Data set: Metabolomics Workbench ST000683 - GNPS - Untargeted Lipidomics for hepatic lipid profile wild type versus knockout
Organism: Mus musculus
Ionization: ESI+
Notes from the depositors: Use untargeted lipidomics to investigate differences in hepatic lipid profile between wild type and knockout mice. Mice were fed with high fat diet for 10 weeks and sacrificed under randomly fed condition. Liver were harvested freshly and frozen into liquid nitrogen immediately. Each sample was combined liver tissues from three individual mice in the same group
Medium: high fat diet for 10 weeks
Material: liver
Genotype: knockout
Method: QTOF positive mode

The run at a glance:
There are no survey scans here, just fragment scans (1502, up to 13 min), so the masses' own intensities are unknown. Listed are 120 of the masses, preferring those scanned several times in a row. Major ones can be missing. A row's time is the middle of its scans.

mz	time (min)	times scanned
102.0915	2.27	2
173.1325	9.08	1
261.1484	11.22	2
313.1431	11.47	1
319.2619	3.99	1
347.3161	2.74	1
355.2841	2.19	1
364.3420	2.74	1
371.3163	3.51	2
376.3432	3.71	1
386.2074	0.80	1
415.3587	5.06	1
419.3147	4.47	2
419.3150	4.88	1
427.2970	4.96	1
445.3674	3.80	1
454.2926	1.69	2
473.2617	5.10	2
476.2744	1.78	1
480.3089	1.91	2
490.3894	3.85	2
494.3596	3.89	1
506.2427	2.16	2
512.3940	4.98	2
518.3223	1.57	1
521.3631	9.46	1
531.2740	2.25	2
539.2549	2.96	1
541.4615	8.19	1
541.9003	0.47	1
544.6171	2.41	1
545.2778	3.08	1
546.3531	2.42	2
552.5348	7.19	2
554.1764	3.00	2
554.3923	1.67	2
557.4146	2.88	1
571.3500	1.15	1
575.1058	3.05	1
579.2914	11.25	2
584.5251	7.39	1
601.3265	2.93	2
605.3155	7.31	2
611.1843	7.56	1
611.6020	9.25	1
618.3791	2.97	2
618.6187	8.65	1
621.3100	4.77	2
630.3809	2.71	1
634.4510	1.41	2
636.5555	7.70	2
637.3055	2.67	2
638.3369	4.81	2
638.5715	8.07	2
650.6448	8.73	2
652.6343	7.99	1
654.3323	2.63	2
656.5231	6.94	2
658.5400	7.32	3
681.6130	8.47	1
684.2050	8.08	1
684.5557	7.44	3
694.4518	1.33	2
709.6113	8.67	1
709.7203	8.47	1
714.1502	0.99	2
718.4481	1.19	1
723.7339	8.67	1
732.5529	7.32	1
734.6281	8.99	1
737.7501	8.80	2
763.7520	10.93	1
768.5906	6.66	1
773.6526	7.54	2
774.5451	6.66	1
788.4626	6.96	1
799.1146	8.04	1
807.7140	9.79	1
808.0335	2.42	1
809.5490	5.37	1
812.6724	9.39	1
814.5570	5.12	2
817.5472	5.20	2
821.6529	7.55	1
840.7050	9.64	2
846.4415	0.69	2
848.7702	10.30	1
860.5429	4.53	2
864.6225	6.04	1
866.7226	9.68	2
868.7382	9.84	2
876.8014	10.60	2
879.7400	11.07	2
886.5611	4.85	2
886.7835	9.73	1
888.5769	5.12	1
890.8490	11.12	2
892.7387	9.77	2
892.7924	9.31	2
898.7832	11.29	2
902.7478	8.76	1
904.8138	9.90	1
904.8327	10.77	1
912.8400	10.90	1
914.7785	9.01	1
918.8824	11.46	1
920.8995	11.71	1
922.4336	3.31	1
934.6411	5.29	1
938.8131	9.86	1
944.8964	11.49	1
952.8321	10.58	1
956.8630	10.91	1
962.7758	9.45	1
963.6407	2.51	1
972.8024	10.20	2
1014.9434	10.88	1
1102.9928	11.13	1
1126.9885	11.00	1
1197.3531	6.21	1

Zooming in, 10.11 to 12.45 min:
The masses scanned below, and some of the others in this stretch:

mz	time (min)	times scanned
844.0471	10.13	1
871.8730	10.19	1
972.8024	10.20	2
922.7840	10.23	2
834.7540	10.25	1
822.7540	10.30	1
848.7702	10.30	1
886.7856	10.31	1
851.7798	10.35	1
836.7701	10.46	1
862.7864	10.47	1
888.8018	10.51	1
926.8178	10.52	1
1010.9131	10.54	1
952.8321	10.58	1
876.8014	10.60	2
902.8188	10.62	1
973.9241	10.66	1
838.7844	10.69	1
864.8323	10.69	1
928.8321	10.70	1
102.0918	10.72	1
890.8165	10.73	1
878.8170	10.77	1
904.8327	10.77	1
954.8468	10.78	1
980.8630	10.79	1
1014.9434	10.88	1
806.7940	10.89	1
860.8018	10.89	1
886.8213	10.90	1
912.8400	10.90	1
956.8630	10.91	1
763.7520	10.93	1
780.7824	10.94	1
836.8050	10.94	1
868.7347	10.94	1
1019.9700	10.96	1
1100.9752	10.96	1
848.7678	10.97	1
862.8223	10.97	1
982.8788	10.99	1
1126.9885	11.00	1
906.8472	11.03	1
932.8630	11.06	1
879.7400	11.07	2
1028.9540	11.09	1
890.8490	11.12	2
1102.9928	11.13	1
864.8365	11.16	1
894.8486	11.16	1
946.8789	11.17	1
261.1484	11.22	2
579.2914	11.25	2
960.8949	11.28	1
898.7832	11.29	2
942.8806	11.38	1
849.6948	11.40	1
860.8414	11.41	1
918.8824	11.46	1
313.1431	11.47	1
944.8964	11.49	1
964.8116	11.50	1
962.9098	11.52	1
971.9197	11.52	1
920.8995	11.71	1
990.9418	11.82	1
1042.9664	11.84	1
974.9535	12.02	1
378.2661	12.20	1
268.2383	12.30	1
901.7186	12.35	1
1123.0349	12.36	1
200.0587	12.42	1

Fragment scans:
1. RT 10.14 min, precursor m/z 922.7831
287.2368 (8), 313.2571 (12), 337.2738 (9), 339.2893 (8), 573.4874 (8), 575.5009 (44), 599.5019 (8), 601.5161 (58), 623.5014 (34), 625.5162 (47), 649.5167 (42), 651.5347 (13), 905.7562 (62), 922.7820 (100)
Lipid: TG 56:7 (C59H100O6, [M+NH4]+).
Peak assignments: 287.2368 C20H31O+ | 337.2738 C21H37O3+ | 339.2893 C21H39O3+ | 573.4874 C37H65O4+ | 575.5009 C37H67O4+ | 599.5019 C39H67O4+ | 601.5161 C39H69O4+ | 623.5014 C41H67O4+ | 625.5162 C41H69O4+ | 649.5167 C43H69O4+ | 651.5347 C43H71O4+ | 905.7562 C59H101O6+ (NH3 lost) | 922.7820 C59H104NO6+ (precursor)

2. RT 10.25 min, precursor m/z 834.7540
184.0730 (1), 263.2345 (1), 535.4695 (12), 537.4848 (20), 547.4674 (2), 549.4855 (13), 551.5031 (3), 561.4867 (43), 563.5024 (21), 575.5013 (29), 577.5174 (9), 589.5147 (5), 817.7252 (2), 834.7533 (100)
triacylglycerol; TG 49:2; C52H96O6; [M+NH4]+. Sum composition; the individual chains are not resolved.
Peak assignments: 535.4695 C34H63O4+ | 537.4848 C34H65O4+ | 549.4855 C35H65O4+ | 551.5031 C35H67O4+ | 561.4867 C36H65O4+ | 563.5024 C36H67O4+ | 575.5013 C37H67O4+ | 577.5174 C37H69O4+ | 817.7252 C52H97O6+ (NH3 lost) | 834.7533 C52H100NO6+ (precursor)

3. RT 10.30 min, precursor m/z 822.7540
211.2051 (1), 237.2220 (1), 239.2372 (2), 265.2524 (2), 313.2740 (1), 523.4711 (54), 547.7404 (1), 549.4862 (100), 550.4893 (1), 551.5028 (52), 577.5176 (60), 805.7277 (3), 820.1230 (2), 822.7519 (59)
Level 3: TG 48:1 | C51H96O6 | [M+NH4]+. Sum composition; the individual chains are not resolved.
Peak assignments: 523.4711 C33H63O4+ | 549.4862 C35H65O4+ | 551.5028 C35H67O4+ | 577.5176 C37H69O4+ | 822.7519 C51H100NO6+ (precursor)

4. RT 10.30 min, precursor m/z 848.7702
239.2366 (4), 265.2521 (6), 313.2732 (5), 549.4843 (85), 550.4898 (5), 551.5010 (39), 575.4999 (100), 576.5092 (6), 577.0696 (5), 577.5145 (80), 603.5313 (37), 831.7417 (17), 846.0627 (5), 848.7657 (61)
Lipid: TG 50:2 (C53H98O6, [M+NH4]+).
Peak assignments: 239.2366 C16H31O+ | 265.2521 C18H33O+ | 313.2732 C19H37O3+ | 549.4843 C35H65O4+ | 551.5010 C35H67O4+ | 575.4999 C37H67O4+ | 603.5313 C39H71O4+ | 831.7417 C53H99O6+ (NH3 lost) | 848.7657 C53H102NO6+ (precursor)

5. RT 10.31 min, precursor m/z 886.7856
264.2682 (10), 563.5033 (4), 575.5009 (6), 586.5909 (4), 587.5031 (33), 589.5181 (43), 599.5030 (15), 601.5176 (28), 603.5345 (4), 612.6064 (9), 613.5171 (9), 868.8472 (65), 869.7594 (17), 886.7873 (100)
[M+NH4]+ of TG 53:4, C56H100O6 (rule-based lipid annotation).
Peak assignments: 264.2682 C18H34N+ | 563.5033 C36H67O4+ | 575.5009 C37H67O4+ | 586.5909 C40H76NO+ | 587.5031 C38H67O4+ | 589.5181 C38H69O4+ | 599.5030 C39H67O4+ | 601.5176 C39H69O4+ | 603.5345 C39H71O4+ | 612.6064 C42H78NO+ | 613.5171 C40H69O4+ | 869.7594 C56H101O6+ (NH3 lost) | 886.7873 C56H104NO6+ (precursor)

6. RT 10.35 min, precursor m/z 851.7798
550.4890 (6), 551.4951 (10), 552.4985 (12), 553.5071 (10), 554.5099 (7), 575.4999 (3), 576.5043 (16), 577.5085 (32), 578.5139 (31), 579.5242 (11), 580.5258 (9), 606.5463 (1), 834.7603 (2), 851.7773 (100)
Best ion formula, uncertain: C52H103N2O6+. This ion alone may not settle the call.
Peak assignments: 552.4985 C34H66NO4+ | 575.4999 C32H67N2O6+ | 577.5085 C36H67NO4+• | 578.5139 C36H68NO4+ | 606.5463 C38H72NO4+ | 851.7773 C52H103N2O6+ (precursor)

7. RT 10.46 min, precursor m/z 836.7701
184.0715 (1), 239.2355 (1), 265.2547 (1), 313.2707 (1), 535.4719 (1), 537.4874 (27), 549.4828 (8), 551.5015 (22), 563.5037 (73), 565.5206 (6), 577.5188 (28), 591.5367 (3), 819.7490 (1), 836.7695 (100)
triacylglycerol; TG 49:1; C52H98O6; [M+NH4]+. Sum composition; the individual chains are not resolved.
Peak assignments: 537.4874 C34H65O4+ | 551.5015 C35H67O4+ | 563.5037 C36H67O4+ | 565.5206 C36H69O4+ | 577.5188 C37H69O4+ | 836.7695 C52H102NO6+ (precursor)

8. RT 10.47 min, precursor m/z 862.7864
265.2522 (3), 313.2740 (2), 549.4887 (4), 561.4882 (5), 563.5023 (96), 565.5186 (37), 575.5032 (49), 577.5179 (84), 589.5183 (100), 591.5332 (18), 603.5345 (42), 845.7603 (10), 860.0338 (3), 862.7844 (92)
triacylglycerol; TG 51:2; C54H100O6; [M+NH4]+. Sum composition; the individual chains are not resolved.
Peak assignments: 549.4887 C35H65O4+ | 561.4882 C36H65O4+ | 563.5023 C36H67O4+ | 565.5186 C36H69O4+ | 575.5032 C37H67O4+ | 577.5179 C37H69O4+ | 589.5183 C38H69O4+ | 591.5332 C38H71O4+ | 603.5345 C39H71O4+ | 845.7603 C54H101O6+ (NH3 lost) | 862.7844 C54H104NO6+ (precursor)

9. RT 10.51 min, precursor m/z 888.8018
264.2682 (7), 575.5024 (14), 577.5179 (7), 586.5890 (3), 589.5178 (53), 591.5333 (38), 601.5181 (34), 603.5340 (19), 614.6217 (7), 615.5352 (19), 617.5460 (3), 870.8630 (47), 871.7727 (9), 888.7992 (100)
Lipid: TG 53:3 (C56H102O6, [M+NH4]+). Only the total of carbons and double bonds is known.
Peak assignments: 264.2682 C18H34N+ | 575.5024 C37H67O4+ | 577.5179 C37H69O4+ | 586.5890 C40H76NO+ | 589.5178 C38H69O4+ | 591.5333 C38H71O4+ | 601.5181 C39H69O4+ | 603.5340 C39H71O4+ | 614.6217 C42H80NO+ | 615.5352 C40H71O4+ | 871.7727 C56H103O6+ (NH3 lost) | 888.7992 C56H106NO6+ (precursor)

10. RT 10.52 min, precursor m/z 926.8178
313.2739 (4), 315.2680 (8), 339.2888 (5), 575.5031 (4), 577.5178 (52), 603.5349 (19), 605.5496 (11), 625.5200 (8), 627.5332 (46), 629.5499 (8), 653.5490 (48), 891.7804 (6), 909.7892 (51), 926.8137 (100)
[M+NH4]+ of TG 56:5, C59H104O6 (rule-based lipid annotation). Sum composition; the individual chains are not resolved.
Peak assignments: 313.2739 C19H37O3+ | 315.2680 C22H35O+ | 339.2888 C21H39O3+ | 575.5031 C37H67O4+ | 577.5178 C37H69O4+ | 603.5349 C39H71O4+ | 605.5496 C39H73O4+ | 625.5200 C41H69O4+ | 627.5332 C41H71O4+ | 629.5499 C41H73O4+ | 653.5490 C43H73O4+ | 891.7804 C59H103O5+ (H2O + NH3 lost) | 909.7892 C59H105O6+ (NH3 lost) | 926.8137 C59H108NO6+ (precursor)

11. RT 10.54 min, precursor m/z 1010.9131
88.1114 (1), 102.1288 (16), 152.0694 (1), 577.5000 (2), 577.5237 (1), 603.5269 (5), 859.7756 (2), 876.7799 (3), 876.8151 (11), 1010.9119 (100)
Best ion formula, uncertain: C65H120NO6+. This scan alone may not settle the call.

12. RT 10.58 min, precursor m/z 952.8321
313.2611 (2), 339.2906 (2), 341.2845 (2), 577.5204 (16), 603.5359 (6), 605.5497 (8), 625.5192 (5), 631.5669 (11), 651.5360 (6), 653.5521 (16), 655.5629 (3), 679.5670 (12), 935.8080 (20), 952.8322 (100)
Level 3: TG 58:6 | C61H106O6 | [M+NH4]+.
Peak assignments: 339.2906 C21H39O3+ | 341.2845 C24H37O+ | 577.5204 C37H69O4+ | 603.5359 C39H71O4+ | 605.5497 C39H73O4+ | 625.5192 C41H69O4+ | 631.5669 C41H75O4+ | 651.5360 C43H71O4+ | 653.5521 C43H73O4+ | 655.5629 C43H75O4+ | 679.5670 C45H75O4+ | 935.8080 C61H107O6+ (NH3 lost) | 952.8322 C61H110NO6+ (precursor)

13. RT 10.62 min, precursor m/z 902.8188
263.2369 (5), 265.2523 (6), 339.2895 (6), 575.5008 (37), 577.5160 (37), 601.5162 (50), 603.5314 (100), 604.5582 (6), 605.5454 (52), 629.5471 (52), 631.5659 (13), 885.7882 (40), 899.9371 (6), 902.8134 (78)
Level 3: TG 54:3 | C57H104O6 | [M+NH4]+. Sum composition; the individual chains are not resolved.
Peak assignments: 263.2369 C18H31O+ | 265.2523 C18H33O+ | 339.2895 C21H39O3+ | 575.5008 C37H67O4+ | 577.5160 C37H69O4+ | 601.5162 C39H69O4+ | 603.5314 C39H71O4+ | 629.5471 C41H73O4+ | 631.5659 C41H75O4+ | 885.7882 C57H105O6+ (NH3 lost) | 902.8134 C57H108NO6+ (precursor)

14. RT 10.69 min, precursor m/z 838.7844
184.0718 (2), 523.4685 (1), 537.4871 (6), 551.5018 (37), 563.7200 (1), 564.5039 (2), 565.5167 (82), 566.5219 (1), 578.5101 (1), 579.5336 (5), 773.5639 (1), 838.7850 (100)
triacylglycerol; TG 49:0; C52H100O6; [M+NH4]+.
Peak assignments: 537.4871 C34H65O4+ | 551.5018 C35H67O4+ | 565.5167 C36H69O4+ | 579.5336 C37H71O4+ | 838.7850 C52H104NO6+ (precursor)

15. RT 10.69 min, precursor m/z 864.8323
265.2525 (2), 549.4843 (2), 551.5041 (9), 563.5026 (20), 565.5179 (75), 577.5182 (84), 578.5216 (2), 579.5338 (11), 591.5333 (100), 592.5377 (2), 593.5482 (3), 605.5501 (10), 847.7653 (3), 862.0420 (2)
Best ion formula, uncertain: C55H110NO5+. Much of the strong signal is not assigned to this ion.

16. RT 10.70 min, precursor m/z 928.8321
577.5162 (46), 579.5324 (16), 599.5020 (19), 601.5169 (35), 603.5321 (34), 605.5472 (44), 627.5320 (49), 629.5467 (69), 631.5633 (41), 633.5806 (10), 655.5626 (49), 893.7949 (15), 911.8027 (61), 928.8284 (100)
Lipid: TG 56:4 (C59H106O6, [M+NH4]+). Sum composition; the individual chains are not resolved.
Peak assignments: 577.5162 C37H69O4+ | 579.5324 C37H71O4+ | 599.5020 C39H67O4+ | 601.5169 C39H69O4+ | 603.5321 C39H71O4+ | 605.5472 C39H73O4+ | 627.5320 C41H71O4+ | 629.5467 C41H73O4+ | 631.5633 C41H75O4+ | 633.5806 C41H77O4+ | 655.5626 C43H75O4+ | 893.7949 C59H105O5+ (H2O + NH3 lost) | 911.8027 C59H107O6+ (NH3 lost) | 928.8284 C59H110NO6+ (precursor)

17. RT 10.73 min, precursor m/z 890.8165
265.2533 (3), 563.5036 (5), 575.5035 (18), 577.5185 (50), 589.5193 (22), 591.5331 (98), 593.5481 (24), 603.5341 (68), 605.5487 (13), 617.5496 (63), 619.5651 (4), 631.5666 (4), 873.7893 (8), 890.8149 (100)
triacylglycerol; TG 53:2; C56H104O6; [M+NH4]+.
Peak assignments: 563.5036 C36H67O4+ | 575.5035 C37H67O4+ | 577.5185 C37H69O4+ | 589.5193 C38H69O4+ | 591.5331 C38H71O4+ | 593.5481 C38H73O4+ | 603.5341 C39H71O4+ | 605.5487 C39H73O4+ | 617.5496 C40H73O4+ | 619.5651 C40H75O4+ | 631.5666 C41H75O4+ | 873.7893 C56H105O6+ (NH3 lost) | 890.8149 C56H108NO6+ (precursor)

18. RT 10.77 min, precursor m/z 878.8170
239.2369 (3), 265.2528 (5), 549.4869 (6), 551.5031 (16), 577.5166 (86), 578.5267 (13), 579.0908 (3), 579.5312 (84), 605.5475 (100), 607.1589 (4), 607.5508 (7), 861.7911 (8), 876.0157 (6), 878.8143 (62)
Lipid: TG 52:1 (C55H104O6, [M+NH4]+). Only the total of carbons and double bonds is known.
Peak assignments: 265.2528 C18H33O+ | 549.4869 C35H65O4+ | 551.5031 C35H67O4+ | 577.5166 C37H69O4+ | 579.5312 C37H71O4+ | 605.5475 C39H73O4+ | 861.7911 C55H105O6+ (NH3 lost) | 878.8143 C55H108NO6+ (precursor)

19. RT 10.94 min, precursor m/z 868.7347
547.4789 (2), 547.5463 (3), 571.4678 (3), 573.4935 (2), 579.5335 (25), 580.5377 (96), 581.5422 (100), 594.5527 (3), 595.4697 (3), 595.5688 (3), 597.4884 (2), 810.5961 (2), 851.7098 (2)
Composition C53H99NNaO6+; not identified further. This ion alone may not settle the call.

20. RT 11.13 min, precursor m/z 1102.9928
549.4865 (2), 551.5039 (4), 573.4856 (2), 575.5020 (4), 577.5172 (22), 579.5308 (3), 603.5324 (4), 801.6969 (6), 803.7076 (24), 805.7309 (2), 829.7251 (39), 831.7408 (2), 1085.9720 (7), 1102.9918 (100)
Best ion formula, uncertain: C69H132NO8+.
Peak assignments: 801.6969 C51H93O6+ | 803.7076 C51H95O6+ | 805.7309 C51H97O6+ | 829.7251 C53H97O6+ | 1085.9720 C69H129O8+ (NH3 lost) | 1102.9918 C69H132NO8+ (precursor)

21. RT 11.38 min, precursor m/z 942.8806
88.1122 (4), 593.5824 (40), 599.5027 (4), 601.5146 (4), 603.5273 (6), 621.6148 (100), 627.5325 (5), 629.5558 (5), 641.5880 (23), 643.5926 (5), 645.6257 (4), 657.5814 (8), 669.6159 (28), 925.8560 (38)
Best ion formula, uncertain: C61H116NO5+.
Peak assignments: 621.6148 C41H81O3+ | 641.5880 C43H77O3+ | 657.5814 C43H77O4+ | 669.6159 C45H81O3+ | 925.8560 C61H113O5+ (NH3 lost)

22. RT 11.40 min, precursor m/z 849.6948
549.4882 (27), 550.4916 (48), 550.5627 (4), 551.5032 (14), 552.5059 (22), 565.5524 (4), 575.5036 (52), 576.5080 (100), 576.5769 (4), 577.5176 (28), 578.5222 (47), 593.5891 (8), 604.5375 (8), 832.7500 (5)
Best ion formula, uncertain: C53H94NaO6+.
Peak assignments: 593.5891 C39H77O3+

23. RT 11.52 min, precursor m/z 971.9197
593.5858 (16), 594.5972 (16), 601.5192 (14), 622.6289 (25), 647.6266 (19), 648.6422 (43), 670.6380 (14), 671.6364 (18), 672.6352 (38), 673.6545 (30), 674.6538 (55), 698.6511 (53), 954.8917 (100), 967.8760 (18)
Best ion formula, uncertain: C63H120NO5+. What was isolated is the M+1 isotope of that ion.

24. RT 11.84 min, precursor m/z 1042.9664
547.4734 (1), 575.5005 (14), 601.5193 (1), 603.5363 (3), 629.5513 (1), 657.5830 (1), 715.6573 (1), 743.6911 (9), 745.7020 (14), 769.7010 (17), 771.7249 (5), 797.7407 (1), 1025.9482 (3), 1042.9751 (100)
Composition C67H128NO6+; not identified further. Class: Glycerolipids.
Peak assignments: 575.5005 C37H67O4+ | 601.5193 C39H69O4+ | 603.5363 C39H71O4+ | 629.5513 C41H73O4+ | 657.5830 C43H77O4+ | 715.6573 C47H87O4+ | 743.6911 C49H91O4+ | 745.7020 C49H93O4+ | 771.7249 C51H95O4+ | 797.7407 C53H97O4+ | 1025.9482 C67H125O6+ (NH3 lost) | 1042.9751 C67H128NO6+ (precursor)

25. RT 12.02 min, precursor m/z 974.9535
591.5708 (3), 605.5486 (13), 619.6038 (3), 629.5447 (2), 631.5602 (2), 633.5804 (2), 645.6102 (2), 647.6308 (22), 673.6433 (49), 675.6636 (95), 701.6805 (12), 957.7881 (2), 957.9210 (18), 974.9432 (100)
Best ion formula, uncertain: C63H124NO5+.
Peak assignments: 605.5486 C39H73O4+ | 647.6308 C43H83O3+ | 675.6636 C45H87O3+ | 701.6805 C47H89O3+ | 957.9210 C63H121O5+ (NH3 lost) | 974.9432 C63H124NO5+ (precursor)

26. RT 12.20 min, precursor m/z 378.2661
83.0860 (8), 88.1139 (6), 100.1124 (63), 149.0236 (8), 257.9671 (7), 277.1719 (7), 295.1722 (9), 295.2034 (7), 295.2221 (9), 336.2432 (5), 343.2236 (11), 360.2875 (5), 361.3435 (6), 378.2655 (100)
Fragments with one fitting formula: 100.1124 C6H14N+, 83.0860 C6H11+.

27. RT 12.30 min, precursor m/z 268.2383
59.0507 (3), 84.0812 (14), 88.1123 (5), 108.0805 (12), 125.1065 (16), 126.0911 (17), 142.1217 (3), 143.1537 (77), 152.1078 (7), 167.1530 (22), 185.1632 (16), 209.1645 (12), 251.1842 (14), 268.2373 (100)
Formula candidates: C15H30N3O+, score 0.44. Precursor loses C3H9N to 209.1645. Fragments with one fitting formula: 152.1078 C9H14NO+, 143.1537 C8H19N2+, 108.0805 C7H10N+, 88.1123 C5H14N+, 84.0812 C5H10N+. Often a marker: 84.0812 (lysine or pipecolate immonium); isomers are possible.

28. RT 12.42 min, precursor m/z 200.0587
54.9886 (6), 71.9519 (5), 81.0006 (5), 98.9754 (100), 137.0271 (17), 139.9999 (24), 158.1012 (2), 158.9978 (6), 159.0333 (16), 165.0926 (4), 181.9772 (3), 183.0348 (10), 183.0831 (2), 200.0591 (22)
Likely calcium adduct ion: CaC7H14NO3+.

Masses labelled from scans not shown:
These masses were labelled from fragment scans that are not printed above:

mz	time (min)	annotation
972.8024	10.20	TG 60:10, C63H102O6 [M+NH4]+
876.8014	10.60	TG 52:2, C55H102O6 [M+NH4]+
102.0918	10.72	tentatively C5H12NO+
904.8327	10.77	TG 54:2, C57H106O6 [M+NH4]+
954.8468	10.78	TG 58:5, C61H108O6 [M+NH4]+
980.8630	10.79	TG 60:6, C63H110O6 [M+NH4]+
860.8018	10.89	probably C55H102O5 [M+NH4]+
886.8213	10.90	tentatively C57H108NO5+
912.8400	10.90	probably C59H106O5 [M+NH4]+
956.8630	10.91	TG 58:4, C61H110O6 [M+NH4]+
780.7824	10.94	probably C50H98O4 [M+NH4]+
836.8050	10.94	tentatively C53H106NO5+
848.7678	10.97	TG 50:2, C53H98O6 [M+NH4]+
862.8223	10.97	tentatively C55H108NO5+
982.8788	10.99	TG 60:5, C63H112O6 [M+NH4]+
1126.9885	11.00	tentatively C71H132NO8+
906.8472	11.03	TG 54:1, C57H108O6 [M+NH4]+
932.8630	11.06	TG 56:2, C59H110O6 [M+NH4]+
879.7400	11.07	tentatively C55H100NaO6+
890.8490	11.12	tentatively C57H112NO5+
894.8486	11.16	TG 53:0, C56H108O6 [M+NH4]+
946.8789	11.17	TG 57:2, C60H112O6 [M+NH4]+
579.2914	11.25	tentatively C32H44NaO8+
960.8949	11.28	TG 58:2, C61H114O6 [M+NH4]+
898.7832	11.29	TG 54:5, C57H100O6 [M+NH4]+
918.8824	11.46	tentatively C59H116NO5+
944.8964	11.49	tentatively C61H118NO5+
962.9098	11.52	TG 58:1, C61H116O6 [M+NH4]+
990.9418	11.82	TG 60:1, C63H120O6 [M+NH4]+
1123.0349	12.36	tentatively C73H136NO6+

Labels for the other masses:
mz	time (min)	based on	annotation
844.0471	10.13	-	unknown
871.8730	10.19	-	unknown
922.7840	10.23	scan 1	TG 56:7, C59H100O6 [M+NH4]+
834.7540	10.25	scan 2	TG 49:2, C52H96O6 [M+NH4]+
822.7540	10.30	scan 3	TG 48:1, C51H96O6 [M+NH4]+
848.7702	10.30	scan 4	TG 50:2, C53H98O6 [M+NH4]+
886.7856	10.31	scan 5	TG 53:4, C56H100O6 [M+NH4]+
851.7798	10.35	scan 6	tentatively C52H103N2O6+
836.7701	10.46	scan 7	TG 49:1, C52H98O6 [M+NH4]+
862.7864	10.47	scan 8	TG 51:2, C54H100O6 [M+NH4]+
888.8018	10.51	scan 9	TG 53:3, C56H102O6 [M+NH4]+
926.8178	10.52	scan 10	TG 56:5, C59H104O6 [M+NH4]+
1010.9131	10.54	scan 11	tentatively C65H120NO6+
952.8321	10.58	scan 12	TG 58:6, C61H106O6 [M+NH4]+
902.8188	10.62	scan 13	TG 54:3, C57H104O6 [M+NH4]+
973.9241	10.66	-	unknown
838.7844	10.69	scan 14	TG 49:0, C52H100O6 [M+NH4]+
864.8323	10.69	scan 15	tentatively C55H110NO5+ (the spectrum may be mixed)
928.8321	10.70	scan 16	TG 56:4, C59H106O6 [M+NH4]+
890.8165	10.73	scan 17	TG 53:2, C56H104O6 [M+NH4]+
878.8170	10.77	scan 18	TG 52:1, C55H104O6 [M+NH4]+
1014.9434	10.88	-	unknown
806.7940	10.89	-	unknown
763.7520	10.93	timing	probably [M+H]+ of the molecule that gives 780.7824 (C50H98O4)
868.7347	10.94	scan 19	probably C53H99NNaO6+
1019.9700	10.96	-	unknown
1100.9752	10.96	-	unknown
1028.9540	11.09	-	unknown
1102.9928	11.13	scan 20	tentatively C69H132NO8+
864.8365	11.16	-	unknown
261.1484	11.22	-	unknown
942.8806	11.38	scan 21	tentatively C61H116NO5+
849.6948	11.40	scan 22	tentatively C53H94NaO6+
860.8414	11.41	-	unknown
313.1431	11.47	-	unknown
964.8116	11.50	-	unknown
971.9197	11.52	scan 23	perhaps an isotope peak of C63H120NO5+
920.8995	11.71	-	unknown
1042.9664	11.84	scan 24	C67H128NO6+
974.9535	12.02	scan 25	tentatively C63H124NO5+
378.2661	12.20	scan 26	unknown
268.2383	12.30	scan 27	unknown
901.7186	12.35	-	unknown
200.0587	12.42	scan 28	probably a calcium adduct ion

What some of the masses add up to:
- At 10.94 min, 2 masses probably come from one molecule, C50H98O4: 780.7824 [M+NH4]+ and 763.7520 [M+H]+.